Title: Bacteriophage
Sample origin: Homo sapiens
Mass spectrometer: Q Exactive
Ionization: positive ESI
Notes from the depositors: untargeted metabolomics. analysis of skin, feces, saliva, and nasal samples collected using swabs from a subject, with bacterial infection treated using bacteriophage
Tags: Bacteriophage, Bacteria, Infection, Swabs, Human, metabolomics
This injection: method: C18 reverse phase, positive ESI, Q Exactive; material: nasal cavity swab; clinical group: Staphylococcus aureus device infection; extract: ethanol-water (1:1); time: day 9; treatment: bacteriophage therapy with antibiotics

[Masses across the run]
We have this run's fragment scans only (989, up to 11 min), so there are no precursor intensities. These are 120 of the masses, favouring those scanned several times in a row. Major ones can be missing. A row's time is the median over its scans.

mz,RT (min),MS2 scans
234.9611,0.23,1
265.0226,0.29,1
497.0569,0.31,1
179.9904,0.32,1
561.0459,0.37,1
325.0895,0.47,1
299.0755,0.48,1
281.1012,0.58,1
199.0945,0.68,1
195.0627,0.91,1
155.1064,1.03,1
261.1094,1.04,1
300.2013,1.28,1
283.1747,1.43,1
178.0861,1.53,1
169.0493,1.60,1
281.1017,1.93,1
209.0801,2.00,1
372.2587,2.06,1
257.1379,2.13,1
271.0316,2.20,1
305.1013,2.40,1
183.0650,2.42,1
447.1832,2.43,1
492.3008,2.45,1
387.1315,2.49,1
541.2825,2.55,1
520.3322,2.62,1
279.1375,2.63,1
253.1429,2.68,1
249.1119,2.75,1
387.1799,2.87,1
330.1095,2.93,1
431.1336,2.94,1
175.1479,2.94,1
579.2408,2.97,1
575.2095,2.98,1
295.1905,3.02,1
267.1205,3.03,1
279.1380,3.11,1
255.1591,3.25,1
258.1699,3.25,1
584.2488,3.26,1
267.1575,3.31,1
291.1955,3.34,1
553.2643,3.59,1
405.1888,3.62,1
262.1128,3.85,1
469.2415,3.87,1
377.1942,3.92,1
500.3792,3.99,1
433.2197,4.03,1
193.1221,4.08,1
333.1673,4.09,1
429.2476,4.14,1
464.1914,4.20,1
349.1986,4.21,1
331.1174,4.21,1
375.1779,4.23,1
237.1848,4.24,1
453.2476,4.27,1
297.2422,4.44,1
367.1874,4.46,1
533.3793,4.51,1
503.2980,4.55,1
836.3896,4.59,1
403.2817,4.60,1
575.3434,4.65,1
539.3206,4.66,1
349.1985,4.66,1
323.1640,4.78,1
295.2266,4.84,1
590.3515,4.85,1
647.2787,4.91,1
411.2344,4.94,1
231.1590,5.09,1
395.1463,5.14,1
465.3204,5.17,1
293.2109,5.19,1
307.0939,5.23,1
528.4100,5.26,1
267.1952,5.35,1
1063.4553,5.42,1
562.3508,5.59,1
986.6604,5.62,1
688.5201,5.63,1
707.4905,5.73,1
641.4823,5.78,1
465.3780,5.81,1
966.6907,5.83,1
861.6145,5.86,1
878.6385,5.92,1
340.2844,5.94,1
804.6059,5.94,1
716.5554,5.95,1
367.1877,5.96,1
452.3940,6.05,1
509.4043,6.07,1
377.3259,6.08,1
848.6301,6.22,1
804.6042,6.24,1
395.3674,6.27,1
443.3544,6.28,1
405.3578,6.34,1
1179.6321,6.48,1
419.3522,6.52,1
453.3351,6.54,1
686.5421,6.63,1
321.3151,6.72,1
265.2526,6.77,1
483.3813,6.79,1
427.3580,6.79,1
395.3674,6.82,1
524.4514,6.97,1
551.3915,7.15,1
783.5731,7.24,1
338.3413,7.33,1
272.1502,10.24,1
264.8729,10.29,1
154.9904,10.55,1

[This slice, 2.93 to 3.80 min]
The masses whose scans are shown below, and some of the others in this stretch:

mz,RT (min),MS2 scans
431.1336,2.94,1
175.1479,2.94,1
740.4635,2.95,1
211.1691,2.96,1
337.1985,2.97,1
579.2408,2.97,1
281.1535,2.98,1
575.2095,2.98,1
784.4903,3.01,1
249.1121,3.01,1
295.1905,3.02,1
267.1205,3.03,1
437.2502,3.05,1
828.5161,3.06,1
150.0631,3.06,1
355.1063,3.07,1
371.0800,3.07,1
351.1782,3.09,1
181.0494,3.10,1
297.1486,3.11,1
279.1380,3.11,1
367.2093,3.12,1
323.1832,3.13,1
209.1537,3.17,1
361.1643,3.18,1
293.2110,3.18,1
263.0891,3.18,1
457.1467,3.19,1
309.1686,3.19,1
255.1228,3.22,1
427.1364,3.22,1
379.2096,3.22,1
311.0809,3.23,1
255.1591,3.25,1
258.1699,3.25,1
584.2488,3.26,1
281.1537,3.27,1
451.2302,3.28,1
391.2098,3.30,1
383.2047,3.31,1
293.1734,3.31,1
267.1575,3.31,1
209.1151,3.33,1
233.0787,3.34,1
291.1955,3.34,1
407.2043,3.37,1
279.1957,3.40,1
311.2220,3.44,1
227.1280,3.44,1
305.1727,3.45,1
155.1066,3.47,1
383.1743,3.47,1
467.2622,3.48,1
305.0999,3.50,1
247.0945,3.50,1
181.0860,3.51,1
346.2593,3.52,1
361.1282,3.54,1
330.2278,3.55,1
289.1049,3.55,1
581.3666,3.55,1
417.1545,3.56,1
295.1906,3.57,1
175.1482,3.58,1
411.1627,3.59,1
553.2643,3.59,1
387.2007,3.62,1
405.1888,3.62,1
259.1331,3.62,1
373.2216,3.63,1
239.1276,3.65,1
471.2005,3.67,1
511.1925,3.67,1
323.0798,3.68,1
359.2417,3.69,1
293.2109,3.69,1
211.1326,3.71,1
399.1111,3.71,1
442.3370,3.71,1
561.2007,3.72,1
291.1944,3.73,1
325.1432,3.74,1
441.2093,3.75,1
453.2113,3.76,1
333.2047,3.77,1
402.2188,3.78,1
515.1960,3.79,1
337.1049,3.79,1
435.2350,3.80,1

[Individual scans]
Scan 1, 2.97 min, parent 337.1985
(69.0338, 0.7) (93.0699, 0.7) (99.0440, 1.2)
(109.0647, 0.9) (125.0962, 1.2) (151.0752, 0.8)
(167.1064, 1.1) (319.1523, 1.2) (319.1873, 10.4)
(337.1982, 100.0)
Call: Ion formula probably C17H30NaO5+. Estimated probability 0.68.
Peaks:
- 69.0338 C4H5O+
- 93.0699 C7H9+
- 99.0440 C5H7O2+
- 109.0647 C7H9O+
- 125.0962 C8H13O+
- 151.0752 C9H11O2+
- 167.1064 C10H15O2+
- 319.1873 C17H28NaO4+ (H2O lost)
- 337.1982 C17H30NaO5+ (precursor)

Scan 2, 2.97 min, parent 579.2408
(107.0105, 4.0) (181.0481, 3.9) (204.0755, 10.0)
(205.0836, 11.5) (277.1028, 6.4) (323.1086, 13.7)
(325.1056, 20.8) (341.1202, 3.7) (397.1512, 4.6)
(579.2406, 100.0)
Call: Ion formula probably C27H40NaO12+. This scan alone may not settle the call. Estimated probability 0.73.
Peaks:
- 107.0105 C4H4NaO2+
- 204.0755 C10H13NaO3+•
- 205.0836 C10H14NaO3+
- 325.1056 C17H18NaO5+
- 341.1202 C14H22NaO8+
- 579.2406 C27H40NaO12+ (precursor)

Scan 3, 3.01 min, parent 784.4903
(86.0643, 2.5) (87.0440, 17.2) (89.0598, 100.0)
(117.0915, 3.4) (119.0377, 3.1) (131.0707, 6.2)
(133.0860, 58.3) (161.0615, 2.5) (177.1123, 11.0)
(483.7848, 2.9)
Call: Likely HO-PEG17-OH, OCCOCCOCCOCCOCCOCCOCCOCCOCCOCCOCCOCCOCCOCCOCCOCCOCCO (C34H70O18, [M+NH4]+). Estimated probability 0.87. Class: Organooxygen compounds.
Peaks:
- 87.0440 C4H7O2+
- 89.0598 C4H9O2+
- 131.0707 C6H11O3+
- 133.0860 C6H13O3+
- 177.1123 C8H17O4+
Chance of each structure for C34H70O18 [M+NH4]+:
- HO-PEG17-OH, OCCOCCOCCOCCOCCOCCOCCOCCOCCOCCOCCOCCOCCOCCOCCOCCOCCO 0.87
- something else 0.13

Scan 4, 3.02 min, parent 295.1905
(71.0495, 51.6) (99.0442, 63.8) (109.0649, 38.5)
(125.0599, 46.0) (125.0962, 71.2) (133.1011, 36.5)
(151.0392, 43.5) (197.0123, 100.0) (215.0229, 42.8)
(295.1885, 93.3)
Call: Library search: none. No formula scored well. Small ions: 133.1011 C10H13+, 125.0962 C8H13O+, 125.0599 C7H9O2+, 109.0649 C7H9O+, 99.0442 C5H7O2+, 71.0495 C4H7O+.

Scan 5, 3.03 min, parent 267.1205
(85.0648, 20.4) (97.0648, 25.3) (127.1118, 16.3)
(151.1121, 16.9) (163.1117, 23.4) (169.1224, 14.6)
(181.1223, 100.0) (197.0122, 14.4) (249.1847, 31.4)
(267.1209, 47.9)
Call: Ion C12H20NaO5+, likely [M+Na]+ of C12H20O5; structure open. This scan alone may not settle the call. Estimated probability 0.81.
Peaks:
- 85.0648 C5H9O+
- 97.0648 C6H9O+
- 127.1118 C8H15O+
- 151.1121 C10H15O+
- 163.1117 C11H15O+
- 169.1224 C10H17O2+ (C2H3NaO3 lost)
- 181.1223 C11H17O2+ (CH3NaO3 lost)
- 267.1209 C12H20NaO5+ (precursor)

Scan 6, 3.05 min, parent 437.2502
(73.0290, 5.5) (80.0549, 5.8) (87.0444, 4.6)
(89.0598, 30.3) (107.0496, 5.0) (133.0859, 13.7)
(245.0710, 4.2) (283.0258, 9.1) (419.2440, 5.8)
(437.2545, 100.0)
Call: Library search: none. No formula scored well. Small ions: 133.0859 C6H13O3+, 107.0496 C7H7O+, 89.0598 C4H9O2+, 87.0444 C4H7O2+.

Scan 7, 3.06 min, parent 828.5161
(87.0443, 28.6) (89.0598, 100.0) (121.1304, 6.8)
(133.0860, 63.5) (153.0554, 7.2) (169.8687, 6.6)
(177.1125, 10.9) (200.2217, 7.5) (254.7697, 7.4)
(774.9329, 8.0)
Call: Tentatively OCCOCCOCCOCCOCCOCCOCCOCCOCCOCCOCCOCCOCCOCCOCCOCCOCCOCCO (C36H74O19, [M+NH4]+). Estimated probability 0.68. Class: Organooxygen compounds.
Peaks:
- 87.0443 C4H7O2+
- 89.0598 C4H9O2+
- 133.0860 C6H13O3+
- 153.0554 C8H9O3+
- 177.1125 C8H17O4+
Chance of each structure for C36H74O19 [M+NH4]+:
- OCCOCCOCCOCCOCCOCCOCCOCCOCCOCCOCCOCCOCCOCCOCCOCCOCCOCCO 0.68
- something else 0.32

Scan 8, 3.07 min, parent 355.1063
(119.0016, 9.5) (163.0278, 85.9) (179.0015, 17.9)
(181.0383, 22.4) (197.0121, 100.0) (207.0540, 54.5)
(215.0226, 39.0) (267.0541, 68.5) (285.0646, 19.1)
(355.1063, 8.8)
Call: Reads as metal adduct ion. Estimated probability 0.88.

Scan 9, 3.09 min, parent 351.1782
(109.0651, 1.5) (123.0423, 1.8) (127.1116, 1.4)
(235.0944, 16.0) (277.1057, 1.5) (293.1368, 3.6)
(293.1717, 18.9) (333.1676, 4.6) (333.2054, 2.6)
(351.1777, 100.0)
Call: Ion formula probably C17H28NaO6+. This scan alone may not settle the call. Estimated probability 0.68.
Peaks:
- 109.0651 C7H9O+
- 123.0423 C5H8NaO2+
- 127.1116 C8H15O+
- 235.0944 C11H16NaO4+
- 293.1368 C14H22NaO5+ (C3H6O lost)
- 293.1717 C15H26NaO4+ (C2H2O2 lost)
- 333.1676 C17H26NaO5+ (H2O lost)
- 351.1777 C17H28NaO6+ (precursor)

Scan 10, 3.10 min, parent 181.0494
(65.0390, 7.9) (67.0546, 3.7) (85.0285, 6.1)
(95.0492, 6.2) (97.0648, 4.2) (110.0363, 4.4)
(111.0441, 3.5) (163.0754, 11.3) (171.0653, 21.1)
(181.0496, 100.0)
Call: Tentatively Syringic acid, COc1cc(C(=O)O)cc(OC)c1O (C9H10O5, [M+H-H2O]+). Estimated probability 0.56.
Peaks:
- 65.0390 C5H5+
- 67.0546 C5H7+
- 85.0285 C4H5O2+ (C5H4O2 lost)
- 95.0492 C6H7O+ (C3H2O3 lost)
- 97.0648 C6H9O+ (C3O3 lost)
- 110.0363 C6H6O2+•
- 111.0441 C6H7O2+ (C3H2O2 lost)
- 181.0496 C9H9O4+ (precursor)
Chance of each structure for C9H10O5 [M+H-H2O]+:
- Syringic acid, COc1cc(C(=O)O)cc(OC)c1O 0.56
- 3-Hydroxy-4,5-dimethoxybenzoic acid, COc1cc(C(=O)O)cc(O)c1OC 0.05
- something else 0.39

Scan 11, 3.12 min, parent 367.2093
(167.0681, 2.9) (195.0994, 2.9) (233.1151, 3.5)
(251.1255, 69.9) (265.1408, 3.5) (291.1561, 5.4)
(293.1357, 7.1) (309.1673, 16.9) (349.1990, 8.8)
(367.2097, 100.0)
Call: Ion C18H32NaO6+, likely [M+Na]+ of C18H32O6; structure open. Estimated probability 0.88.
Peaks:
- 167.0681 C7H12NaO3+
- 195.0994 C9H16NaO3+
- 233.1151 C12H18NaO3+
- 251.1255 C12H20NaO4+
- 265.1408 C13H22NaO4+
- 291.1561 C15H24NaO4+ (C3H8O2 lost)
- 293.1357 C14H22NaO5+ (C4H10O lost)
- 309.1673 C15H26NaO5+ (C3H6O lost)
- 349.1990 C18H30NaO5+ (H2O lost)
- 367.2097 C18H32NaO6+ (precursor)

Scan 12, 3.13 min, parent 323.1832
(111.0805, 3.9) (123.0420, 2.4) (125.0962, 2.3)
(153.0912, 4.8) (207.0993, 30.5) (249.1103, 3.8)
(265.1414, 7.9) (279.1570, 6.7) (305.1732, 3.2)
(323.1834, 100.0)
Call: Ion formula probably C16H28NaO5+. Another ion of the same compound would help confirm this. Estimated probability 0.77.
Peaks:
- 111.0805 C7H11O+
- 123.0420 C5H8NaO2+
- 125.0962 C8H13O+
- 153.0912 C9H13O2+
- 207.0993 C10H16NaO3+
- 249.1103 C12H18NaO4+ (C4H10O lost)
- 265.1414 C13H22NaO4+ (C3H6O lost)
- 279.1570 C14H24NaO4+ (C2H4O lost)
- 305.1732 C16H26NaO4+ (H2O lost)
- 323.1834 C16H28NaO5+ (precursor)

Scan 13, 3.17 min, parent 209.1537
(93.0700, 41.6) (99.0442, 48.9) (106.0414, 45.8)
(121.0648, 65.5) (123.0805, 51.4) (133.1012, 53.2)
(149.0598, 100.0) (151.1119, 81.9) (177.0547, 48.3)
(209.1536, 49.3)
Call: Ion C13H21O2+, likely [M+H]+ of C13H20O2; structure open. Estimated probability 0.91.
Peaks:
- 93.0700 C7H9+
- 99.0442 C5H7O2+
- 106.0414 C7H6O+•
- 121.0648 C8H9O+ (C5H12O lost)
- 123.0805 C8H11O+ (C5H10O lost)
- 133.1012 C10H13+ (C3H8O2 lost)
- 151.1119 C10H15O+ (C3H6O lost)
- 209.1536 C13H21O2+ (precursor)

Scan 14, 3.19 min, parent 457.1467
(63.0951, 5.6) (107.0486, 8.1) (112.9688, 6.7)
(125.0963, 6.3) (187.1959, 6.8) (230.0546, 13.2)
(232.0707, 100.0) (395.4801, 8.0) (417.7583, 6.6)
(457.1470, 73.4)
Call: Ion formula probably C22H26NaO9+. Estimated probability 0.73.
Peaks:
- 107.0486 C7H7O+
- 125.0963 C8H13O+
- 230.0546 C11H11NaO4+•
- 232.0707 C11H13NaO4+•
- 457.1470 C22H26NaO9+ (precursor)

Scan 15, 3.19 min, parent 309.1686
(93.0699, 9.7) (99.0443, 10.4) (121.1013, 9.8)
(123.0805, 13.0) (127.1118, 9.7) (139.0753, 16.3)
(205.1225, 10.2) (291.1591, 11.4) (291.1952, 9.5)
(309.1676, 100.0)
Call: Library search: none. Candidate ion formulas, none certain: C17H25O5+, score 0.81. Assuming C17H25O5+: fragments: 291.1591 C17H23O4+, 205.1225 C13H17O2+, 139.0753 C8H11O2+, 127.1118 C8H15O+, 123.0805 C8H11O+, 121.1013 C9H13+, 99.0443 C5H7O2+, 93.0699 C7H9+. Mass differences fit H2O to 291.1591.

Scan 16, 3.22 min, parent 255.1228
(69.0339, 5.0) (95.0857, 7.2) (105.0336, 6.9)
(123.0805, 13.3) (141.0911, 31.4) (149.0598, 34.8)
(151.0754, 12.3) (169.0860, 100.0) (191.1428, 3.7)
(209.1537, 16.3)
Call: Ion C13H19O5+, likely [M+H]+ of C13H18O5; structure open. Estimated probability 0.86.
Peaks:
- 69.0339 C4H5O+
- 95.0857 C7H11+
- 105.0336 C7H5O+
- 123.0805 C8H11O+
- 141.0911 C8H13O2+
- 149.0598 C9H9O2+
- 151.0754 C9H11O2+
- 169.0860 C9H13O3+ (C4H6O2 lost)

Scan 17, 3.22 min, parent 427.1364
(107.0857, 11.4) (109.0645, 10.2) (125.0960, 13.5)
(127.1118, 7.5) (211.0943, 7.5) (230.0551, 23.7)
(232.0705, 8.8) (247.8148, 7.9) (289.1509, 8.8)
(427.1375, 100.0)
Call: Ion formula probably C21H24NaO8+. Estimated probability 0.79.
Peaks:
- 107.0857 C8H11+
- 109.0645 C7H9O+
- 125.0960 C8H13O+
- 127.1118 C8H15O+
- 211.0943 C9H16NaO4+
- 230.0551 C11H11NaO4+•
- 232.0705 C11H13NaO4+•
- 427.1375 C21H24NaO8+ (precursor)

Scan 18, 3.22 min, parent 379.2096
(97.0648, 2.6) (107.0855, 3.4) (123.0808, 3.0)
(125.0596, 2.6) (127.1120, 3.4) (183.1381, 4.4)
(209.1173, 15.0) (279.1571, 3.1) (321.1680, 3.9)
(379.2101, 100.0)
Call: Ion formula probably C20H28N4NaO2+. Estimated probability 0.69.
Peaks:
- 97.0648 C6H9O+
- 107.0855 C8H11+
- 123.0808 C8H11O+
- 125.0596 C7H9O2+
- 127.1120 C8H15O+
- 183.1381 C11H19O2+
- 209.1173 C13H16NNa+•
- 279.1571 C15H20N4Na+
- 321.1680 C17H22N4NaO+ (C3H6O lost)
- 379.2101 C20H28N4NaO2+ (precursor)
Chance of each structure for C20H28N4O2 [M+Na]+:
- Ab-chminaca, CC(C)C(NC(=O)c1nn(CC2CCCCC2)c2ccccc12)C(N)=O 0.47
- something else 0.53

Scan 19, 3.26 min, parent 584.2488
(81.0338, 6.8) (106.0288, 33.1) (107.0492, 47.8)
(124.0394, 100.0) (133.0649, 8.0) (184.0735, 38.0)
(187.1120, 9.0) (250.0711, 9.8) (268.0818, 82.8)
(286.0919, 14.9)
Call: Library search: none. Candidate ion formulas, none certain: C31H38NO10+, score 0.81. Assuming C31H38NO10+: assigned product ions: 286.0919 C12H16NO7+, 268.0818 C12H14NO6+, 250.0711 C12H12NO5+, 187.1120 C13H15O+, 133.0649 C9H9O+, 124.0394 C6H6NO2+, 107.0492 C7H7O+, 106.0288 C6H4NO+, 81.0338 C5H5O+.

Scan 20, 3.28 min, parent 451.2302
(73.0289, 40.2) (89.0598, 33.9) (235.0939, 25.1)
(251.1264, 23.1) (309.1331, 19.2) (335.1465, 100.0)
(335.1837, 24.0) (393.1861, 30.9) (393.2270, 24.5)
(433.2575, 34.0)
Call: Ion formula probably C22H36NaO8+. Estimated probability 0.51.
Peaks:
- 73.0289 C3H5O2+
- 89.0598 C4H9O2+
- 235.0939 C11H16NaO4+
- 309.1331 C16H21O6+
- 335.1465 C16H24NaO6+
- 335.1837 C17H28NaO5+
- 393.2270 C22H33O6+

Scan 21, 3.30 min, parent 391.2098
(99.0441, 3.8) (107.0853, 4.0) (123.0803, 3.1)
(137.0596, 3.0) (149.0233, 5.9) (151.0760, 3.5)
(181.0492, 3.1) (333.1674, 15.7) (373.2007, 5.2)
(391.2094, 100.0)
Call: Ion formula probably C20H32NaO6+. This scan alone may not settle the call. Estimated probability 0.84.
Peaks:
- 99.0441 C5H7O2+
- 107.0853 C8H11+
- 123.0803 C8H11O+
- 137.0596 C8H9O2+
- 149.0233 C8H5O3+
- 151.0760 C9H11O2+
- 181.0492 C9H9O4+
- 333.1674 C17H26NaO5+ (C3H6O lost)
- 391.2094 C20H32NaO6+ (precursor)

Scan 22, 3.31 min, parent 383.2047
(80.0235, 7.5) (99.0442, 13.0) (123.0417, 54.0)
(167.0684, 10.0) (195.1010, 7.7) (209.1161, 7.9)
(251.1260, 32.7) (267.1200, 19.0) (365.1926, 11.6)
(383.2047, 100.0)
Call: Ion formula probably C18H32NaO7+. Estimated probability 0.56.
Peaks:
- 99.0442 C5H7O2+
- 123.0417 C5H8NaO2+
- 167.0684 C7H12NaO3+
- 195.1010 C11H15O3+
- 251.1260 C12H20NaO4+
- 267.1200 C12H20NaO5+
- 365.1926 C18H30NaO6+ (H2O lost)
- 383.2047 C18H32NaO7+ (precursor)

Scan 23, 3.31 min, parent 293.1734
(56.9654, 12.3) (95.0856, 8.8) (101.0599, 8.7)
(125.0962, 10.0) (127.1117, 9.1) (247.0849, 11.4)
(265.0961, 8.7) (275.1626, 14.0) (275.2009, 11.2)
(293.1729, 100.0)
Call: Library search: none. No formula scored well. Mass differences fit H2O to 275.1626. Small ions: 127.1117 C8H15O+, 125.0962 C8H13O+, 101.0599 C5H9O2+, 95.0856 C7H11+.

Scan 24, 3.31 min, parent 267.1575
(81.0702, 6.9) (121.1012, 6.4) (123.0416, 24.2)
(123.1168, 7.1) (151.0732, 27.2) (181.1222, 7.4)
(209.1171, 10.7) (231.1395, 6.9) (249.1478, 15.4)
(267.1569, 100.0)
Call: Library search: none. No formula scored well. Mass differences fit H2O to 249.1478. Small ions: 123.1168 C9H15+, 121.1012 C9H13+, 81.0702 C6H9+.

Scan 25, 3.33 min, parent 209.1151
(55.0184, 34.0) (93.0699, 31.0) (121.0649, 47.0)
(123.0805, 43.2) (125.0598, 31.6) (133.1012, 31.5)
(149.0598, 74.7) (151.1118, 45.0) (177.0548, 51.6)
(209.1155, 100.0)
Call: Ion formula probably C10H18NaO3+. The call may need more than this one scan. Estimated probability 0.73.
Peaks:
- 55.0184 C3H3O+
- 93.0699 C7H9+
- 121.0649 C8H9O+
- 123.0805 C8H11O+
- 125.0598 C7H9O2+
- 133.1012 C10H13+
- 151.1118 C10H15O+
- 209.1155 C10H18NaO3+ (precursor)

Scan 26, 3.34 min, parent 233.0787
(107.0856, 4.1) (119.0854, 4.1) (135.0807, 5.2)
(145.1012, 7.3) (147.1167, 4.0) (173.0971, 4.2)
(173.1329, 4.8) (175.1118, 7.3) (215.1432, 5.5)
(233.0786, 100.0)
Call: Ion formula probably C11H14NaO4+. Estimated probability 0.59.
Peaks:
- 107.0856 C8H11+
- 119.0854 C9H11+
- 135.0807 C9H11O+ (C2H3NaO3 lost)
- 233.0786 C11H14NaO4+ (precursor)

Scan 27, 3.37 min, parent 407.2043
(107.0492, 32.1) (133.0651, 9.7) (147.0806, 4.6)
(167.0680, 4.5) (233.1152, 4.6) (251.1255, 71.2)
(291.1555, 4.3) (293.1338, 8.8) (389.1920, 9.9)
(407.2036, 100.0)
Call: Ion formula probably C20H32NaO7+. Estimated probability 0.71.
Peaks:
- 107.0492 C7H7O+
- 133.0651 C9H9O+
- 147.0806 C10H11O+
- 167.0680 C7H12NaO3+
- 233.1152 C12H18NaO3+
- 251.1255 C12H20NaO4+
- 407.2036 C20H32NaO7+ (precursor)

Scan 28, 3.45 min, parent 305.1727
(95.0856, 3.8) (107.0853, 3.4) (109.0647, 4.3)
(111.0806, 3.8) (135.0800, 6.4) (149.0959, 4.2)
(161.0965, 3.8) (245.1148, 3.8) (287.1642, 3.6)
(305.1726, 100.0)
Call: Ion formula probably C16H26NaO4+. This scan alone may not settle the call. Estimated probability 0.77.
Peaks:
- 95.0856 C7H11+
- 107.0853 C8H11+
- 109.0647 C7H9O+
- 111.0806 C7H11O+
- 135.0800 C9H11O+
- 149.0959 C10H13O+
- 161.0965 C11H13O+
- 245.1148 C13H18NaO3+ (C3H8O lost)
- 305.1726 C16H26NaO4+ (precursor)

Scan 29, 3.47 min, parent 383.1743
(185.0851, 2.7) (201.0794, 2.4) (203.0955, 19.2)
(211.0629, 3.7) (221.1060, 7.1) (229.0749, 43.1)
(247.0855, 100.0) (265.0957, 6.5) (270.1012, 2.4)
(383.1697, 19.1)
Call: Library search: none. Candidate ion formulas, none certain: C17H27N4O4S+, score 0.31.

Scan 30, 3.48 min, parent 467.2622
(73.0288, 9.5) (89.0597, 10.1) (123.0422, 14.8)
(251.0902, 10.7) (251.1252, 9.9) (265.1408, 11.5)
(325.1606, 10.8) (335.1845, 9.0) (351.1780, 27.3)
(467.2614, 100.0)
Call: Ion C23H40NaO8+, likely [M+Na]+ of C23H40O8; structure open. This scan alone may not settle the call. Estimated probability 0.74.
Peaks:
- 73.0288 C3H5O2+
- 89.0597 C4H9O2+
- 123.0422 C5H8NaO2+
- 251.1252 C12H20NaO4+
- 265.1408 C13H22NaO4+
- 351.1780 C17H28NaO6+
- 467.2614 C23H40NaO8+ (precursor)

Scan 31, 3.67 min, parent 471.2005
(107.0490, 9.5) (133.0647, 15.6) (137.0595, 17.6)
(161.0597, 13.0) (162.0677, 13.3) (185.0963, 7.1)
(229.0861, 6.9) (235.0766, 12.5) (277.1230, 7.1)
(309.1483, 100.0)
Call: Ion formula probably C26H31O8+. Estimated probability 0.75.
Peaks:
- 107.0490 C7H7O+
- 133.0647 C9H9O+
- 137.0595 C8H9O2+
- 161.0597 C10H9O2+
- 162.0677 C10H10O2+•
- 185.0963 C13H13O+
- 229.0861 C14H13O3+
- 277.1230 C19H17O2+
- 309.1483 C20H21O3+

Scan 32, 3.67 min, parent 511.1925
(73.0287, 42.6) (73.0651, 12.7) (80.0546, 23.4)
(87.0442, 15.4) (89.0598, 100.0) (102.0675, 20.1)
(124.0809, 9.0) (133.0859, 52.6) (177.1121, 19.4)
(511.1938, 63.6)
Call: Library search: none. Candidate ion formulas, none certain: C23H31N2O11+, score 0.11. Small ions: 133.0859 C6H13O3+, 89.0598 C4H9O2+, 87.0442 C4H7O2+, 73.0651 C4H9O+, 73.0287 C3H5O2+.

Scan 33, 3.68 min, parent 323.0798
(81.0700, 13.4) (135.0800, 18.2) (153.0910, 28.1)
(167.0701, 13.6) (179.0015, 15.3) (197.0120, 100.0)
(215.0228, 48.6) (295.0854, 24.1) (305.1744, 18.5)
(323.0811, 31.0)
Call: Reads as metal adduct ion. This scan alone may not settle the call. Estimated probability 0.69.

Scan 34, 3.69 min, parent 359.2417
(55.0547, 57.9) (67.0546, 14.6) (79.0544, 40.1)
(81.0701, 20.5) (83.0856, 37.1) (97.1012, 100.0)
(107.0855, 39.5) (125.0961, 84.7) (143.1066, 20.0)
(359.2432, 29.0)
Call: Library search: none. Candidate ion formulas, none certain: C19H35O6+, score 0.52. The first would be C19H34O6 as [M+H]+. Assuming C19H35O6+: fragments: 143.1066 C8H15O2+, 125.0961 C8H13O+, 107.0855 C8H11+, 97.1012 C7H13+, 83.0856 C6H11+, 81.0701 C6H9+, 79.0544 C6H7+, 67.0546 C5H7+, 55.0547 C4H7+.

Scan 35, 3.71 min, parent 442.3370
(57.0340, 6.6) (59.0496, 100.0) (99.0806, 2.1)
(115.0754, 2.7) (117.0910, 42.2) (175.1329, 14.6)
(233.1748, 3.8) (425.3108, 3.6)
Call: Likely PPG (7), CC(O)COC(C)COC(C)COC(C)COC(C)COC(C)COC(C)CO (C21H44O8, [M+NH4]+). Estimated probability 0.86. Class: Organooxygen compounds.
Peaks:
- 57.0340 C3H5O+
- 59.0496 C3H7O+
- 117.0910 C6H13O2+
- 175.1329 C9H19O3+
Chance of each structure for C21H44O8 [M+NH4]+:
- PPG (7), CC(O)COC(C)COC(C)COC(C)COC(C)COC(C)COC(C)CO 0.86
- CC(O)COCC(C)OCC(C)OCC(C)OCC(C)OCC(C)OCC(C)O 0.03
- something else 0.11

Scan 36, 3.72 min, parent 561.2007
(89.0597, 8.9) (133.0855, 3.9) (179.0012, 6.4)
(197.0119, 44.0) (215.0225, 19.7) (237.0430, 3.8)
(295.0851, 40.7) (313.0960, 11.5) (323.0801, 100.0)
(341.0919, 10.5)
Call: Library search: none. Candidate ion formulas, none certain: C26H33N4O8S+, score 0.11. Small ions: 89.0597 C4H9O2+.

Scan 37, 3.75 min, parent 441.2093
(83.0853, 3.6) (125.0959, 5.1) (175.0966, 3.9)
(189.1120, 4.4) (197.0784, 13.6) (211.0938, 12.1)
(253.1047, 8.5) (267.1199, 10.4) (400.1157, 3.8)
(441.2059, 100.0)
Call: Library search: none. No formula scored well. Small ions: 125.0959 C8H13O+, 83.0853 C6H11+.

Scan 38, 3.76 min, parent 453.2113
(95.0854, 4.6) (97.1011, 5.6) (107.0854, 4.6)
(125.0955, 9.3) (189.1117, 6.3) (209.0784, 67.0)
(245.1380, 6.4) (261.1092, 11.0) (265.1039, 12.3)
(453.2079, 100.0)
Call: Ion C21H34NaO9+, likely [M+Na]+ of C21H34O9; structure open. Estimated probability 0.72.
Peaks:
- 95.0854 C7H11+
- 97.1011 C7H13+
- 107.0854 C8H11+
- 125.0955 C8H13O+
- 189.1117 C9H17O4+
- 209.0784 C9H14NaO4+
- 245.1380 C12H21O5+
- 261.1092 C13H18NaO4+
- 265.1039 C12H18NaO5+
- 453.2079 C21H34NaO9+ (precursor)

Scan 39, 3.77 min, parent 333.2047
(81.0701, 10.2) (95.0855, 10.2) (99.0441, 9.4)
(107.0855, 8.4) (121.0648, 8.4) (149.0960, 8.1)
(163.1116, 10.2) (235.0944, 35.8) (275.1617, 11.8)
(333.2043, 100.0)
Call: Ion C20H29O4+, likely [M+H]+ of C20H28O4; structure open. This scan alone may not settle the call. Estimated probability 0.74.
Peaks:
- 81.0701 C6H9+
- 95.0855 C7H11+
- 99.0441 C5H7O2+
- 107.0855 C8H11+
- 121.0648 C8H9O+
- 149.0960 C10H13O+
- 163.1116 C11H15O+
- 333.2043 C20H29O4+ (precursor)
Chance of each structure for C20H28O4 [M+H]+:
- dihydroxyretinoate, CC(C=CC1=C(C)C(O)CCC1(C)CO)=CC=CC(C)=CC(=O)O 0.05
- CC(=CC1CC(C)=CC(=O)O1)CCCC(C)C1=CC(=O)C(C)(C)O1 0.03
- C=C1OC(C=O)CC2(C)C1CCC1(C)C(C(C)=O)CC(C)C(=O)C21 0.03
- something else 0.89

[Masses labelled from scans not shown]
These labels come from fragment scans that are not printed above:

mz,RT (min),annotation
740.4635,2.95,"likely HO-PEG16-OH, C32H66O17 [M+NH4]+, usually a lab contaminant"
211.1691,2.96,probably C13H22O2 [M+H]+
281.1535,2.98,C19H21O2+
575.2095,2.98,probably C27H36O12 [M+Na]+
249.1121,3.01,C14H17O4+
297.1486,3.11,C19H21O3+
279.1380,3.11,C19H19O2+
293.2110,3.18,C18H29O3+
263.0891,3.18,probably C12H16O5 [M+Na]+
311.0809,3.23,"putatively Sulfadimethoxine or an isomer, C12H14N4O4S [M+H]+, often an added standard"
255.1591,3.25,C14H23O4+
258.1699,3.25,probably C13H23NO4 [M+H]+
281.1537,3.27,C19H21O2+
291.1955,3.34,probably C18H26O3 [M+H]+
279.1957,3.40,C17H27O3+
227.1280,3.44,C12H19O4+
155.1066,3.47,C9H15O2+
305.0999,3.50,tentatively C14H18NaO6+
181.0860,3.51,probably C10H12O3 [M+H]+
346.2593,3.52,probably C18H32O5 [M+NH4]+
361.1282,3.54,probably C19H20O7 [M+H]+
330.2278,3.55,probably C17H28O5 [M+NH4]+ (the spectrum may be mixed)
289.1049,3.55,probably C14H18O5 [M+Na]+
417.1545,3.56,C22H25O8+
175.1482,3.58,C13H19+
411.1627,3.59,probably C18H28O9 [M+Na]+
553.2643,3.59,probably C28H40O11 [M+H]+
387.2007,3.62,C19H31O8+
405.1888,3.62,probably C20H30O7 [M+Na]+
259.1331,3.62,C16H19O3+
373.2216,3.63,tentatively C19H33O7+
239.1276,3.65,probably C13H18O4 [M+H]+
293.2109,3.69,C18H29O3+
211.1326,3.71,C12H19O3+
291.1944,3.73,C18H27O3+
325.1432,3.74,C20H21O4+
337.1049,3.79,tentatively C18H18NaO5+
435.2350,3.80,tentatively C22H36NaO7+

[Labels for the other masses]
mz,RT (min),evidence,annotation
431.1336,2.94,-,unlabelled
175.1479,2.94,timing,probably [M+H-2H2O]+ of the molecule that gives 211.1691 (C13H22O2)
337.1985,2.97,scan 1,tentatively C17H30NaO5+
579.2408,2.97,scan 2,tentatively C27H40NaO12+
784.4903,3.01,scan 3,"likely HO-PEG17-OH, C34H70O18 [M+NH4]+, usually a lab contaminant"
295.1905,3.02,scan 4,unlabelled
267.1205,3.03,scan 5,probably C12H20O5 [M+Na]+
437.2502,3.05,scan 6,unlabelled
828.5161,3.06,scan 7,"tentatively OCCOCCOCCOCCOCCOCCOCCOCCOCCOCCOCCOCCOCCOCCOCCOCCOCCOCCO, C36H74O19 [M+NH4]+, usually a lab contaminant"
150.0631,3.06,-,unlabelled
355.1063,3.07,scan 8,probably a metal adduct ion
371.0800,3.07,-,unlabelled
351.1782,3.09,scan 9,tentatively C17H28NaO6+
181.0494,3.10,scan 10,"tentatively Syringic acid, C9H10O5 [M+H-H2O]+"
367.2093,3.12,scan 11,probably C18H32O6 [M+Na]+
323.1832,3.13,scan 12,tentatively C16H28NaO5+
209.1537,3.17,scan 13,probably C13H20O2 [M+H]+
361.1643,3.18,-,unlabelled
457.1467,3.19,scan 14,tentatively C22H26NaO9+
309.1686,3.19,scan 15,unlabelled
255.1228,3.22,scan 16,probably C13H18O5 [M+H]+
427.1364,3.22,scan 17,tentatively C21H24NaO8+
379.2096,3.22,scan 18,tentatively C20H28N4NaO2+
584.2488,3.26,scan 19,unlabelled
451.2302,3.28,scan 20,tentatively C22H36NaO8+
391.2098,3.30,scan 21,tentatively C20H32NaO6+
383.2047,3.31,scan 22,tentatively C18H32NaO7+
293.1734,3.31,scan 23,unlabelled
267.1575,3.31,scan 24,unlabelled
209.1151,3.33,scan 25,tentatively C10H18NaO3+
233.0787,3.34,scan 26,tentatively C11H14NaO4+
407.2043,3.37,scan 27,tentatively C20H32NaO7+
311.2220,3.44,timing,probably [M+H-H2O]+ of the molecule that gives 346.2593 (C18H32O5)
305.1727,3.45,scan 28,tentatively C16H26NaO4+
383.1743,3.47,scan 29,unlabelled
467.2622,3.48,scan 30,probably C23H40O8 [M+Na]+
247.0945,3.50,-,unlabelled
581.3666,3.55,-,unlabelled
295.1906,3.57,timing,probably [M+H-H2O]+ of the molecule that gives 330.2278 (C17H28O5)
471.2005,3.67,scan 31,tentatively C26H31O8+
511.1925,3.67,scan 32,unlabelled
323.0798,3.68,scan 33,probably a metal adduct ion
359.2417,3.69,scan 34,unlabelled
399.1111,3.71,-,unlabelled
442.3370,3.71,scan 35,"likely PPG (7), C21H44O8 [M+NH4]+, usually a lab contaminant"
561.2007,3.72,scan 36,unlabelled
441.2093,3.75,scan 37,unlabelled
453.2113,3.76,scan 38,probably C21H34O9 [M+Na]+
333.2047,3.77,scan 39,probably C20H28O4 [M+H]+
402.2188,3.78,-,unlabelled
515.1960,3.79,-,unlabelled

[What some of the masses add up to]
- At 2.96 min, 2 masses probably come from one molecule, C13H22O2: 211.1691 [M+H]+ and 175.1479 [M+H-2H2O]+.
- At 3.52 min, 2 masses probably come from one molecule, C18H32O5: 346.2593 [M+NH4]+ and 311.2220 [M+H-H2O]+.
- At 3.55 min, 2 masses probably come from one molecule, C17H28O5: 330.2278 [M+NH4]+ and 295.1906 [M+H-H2O]+.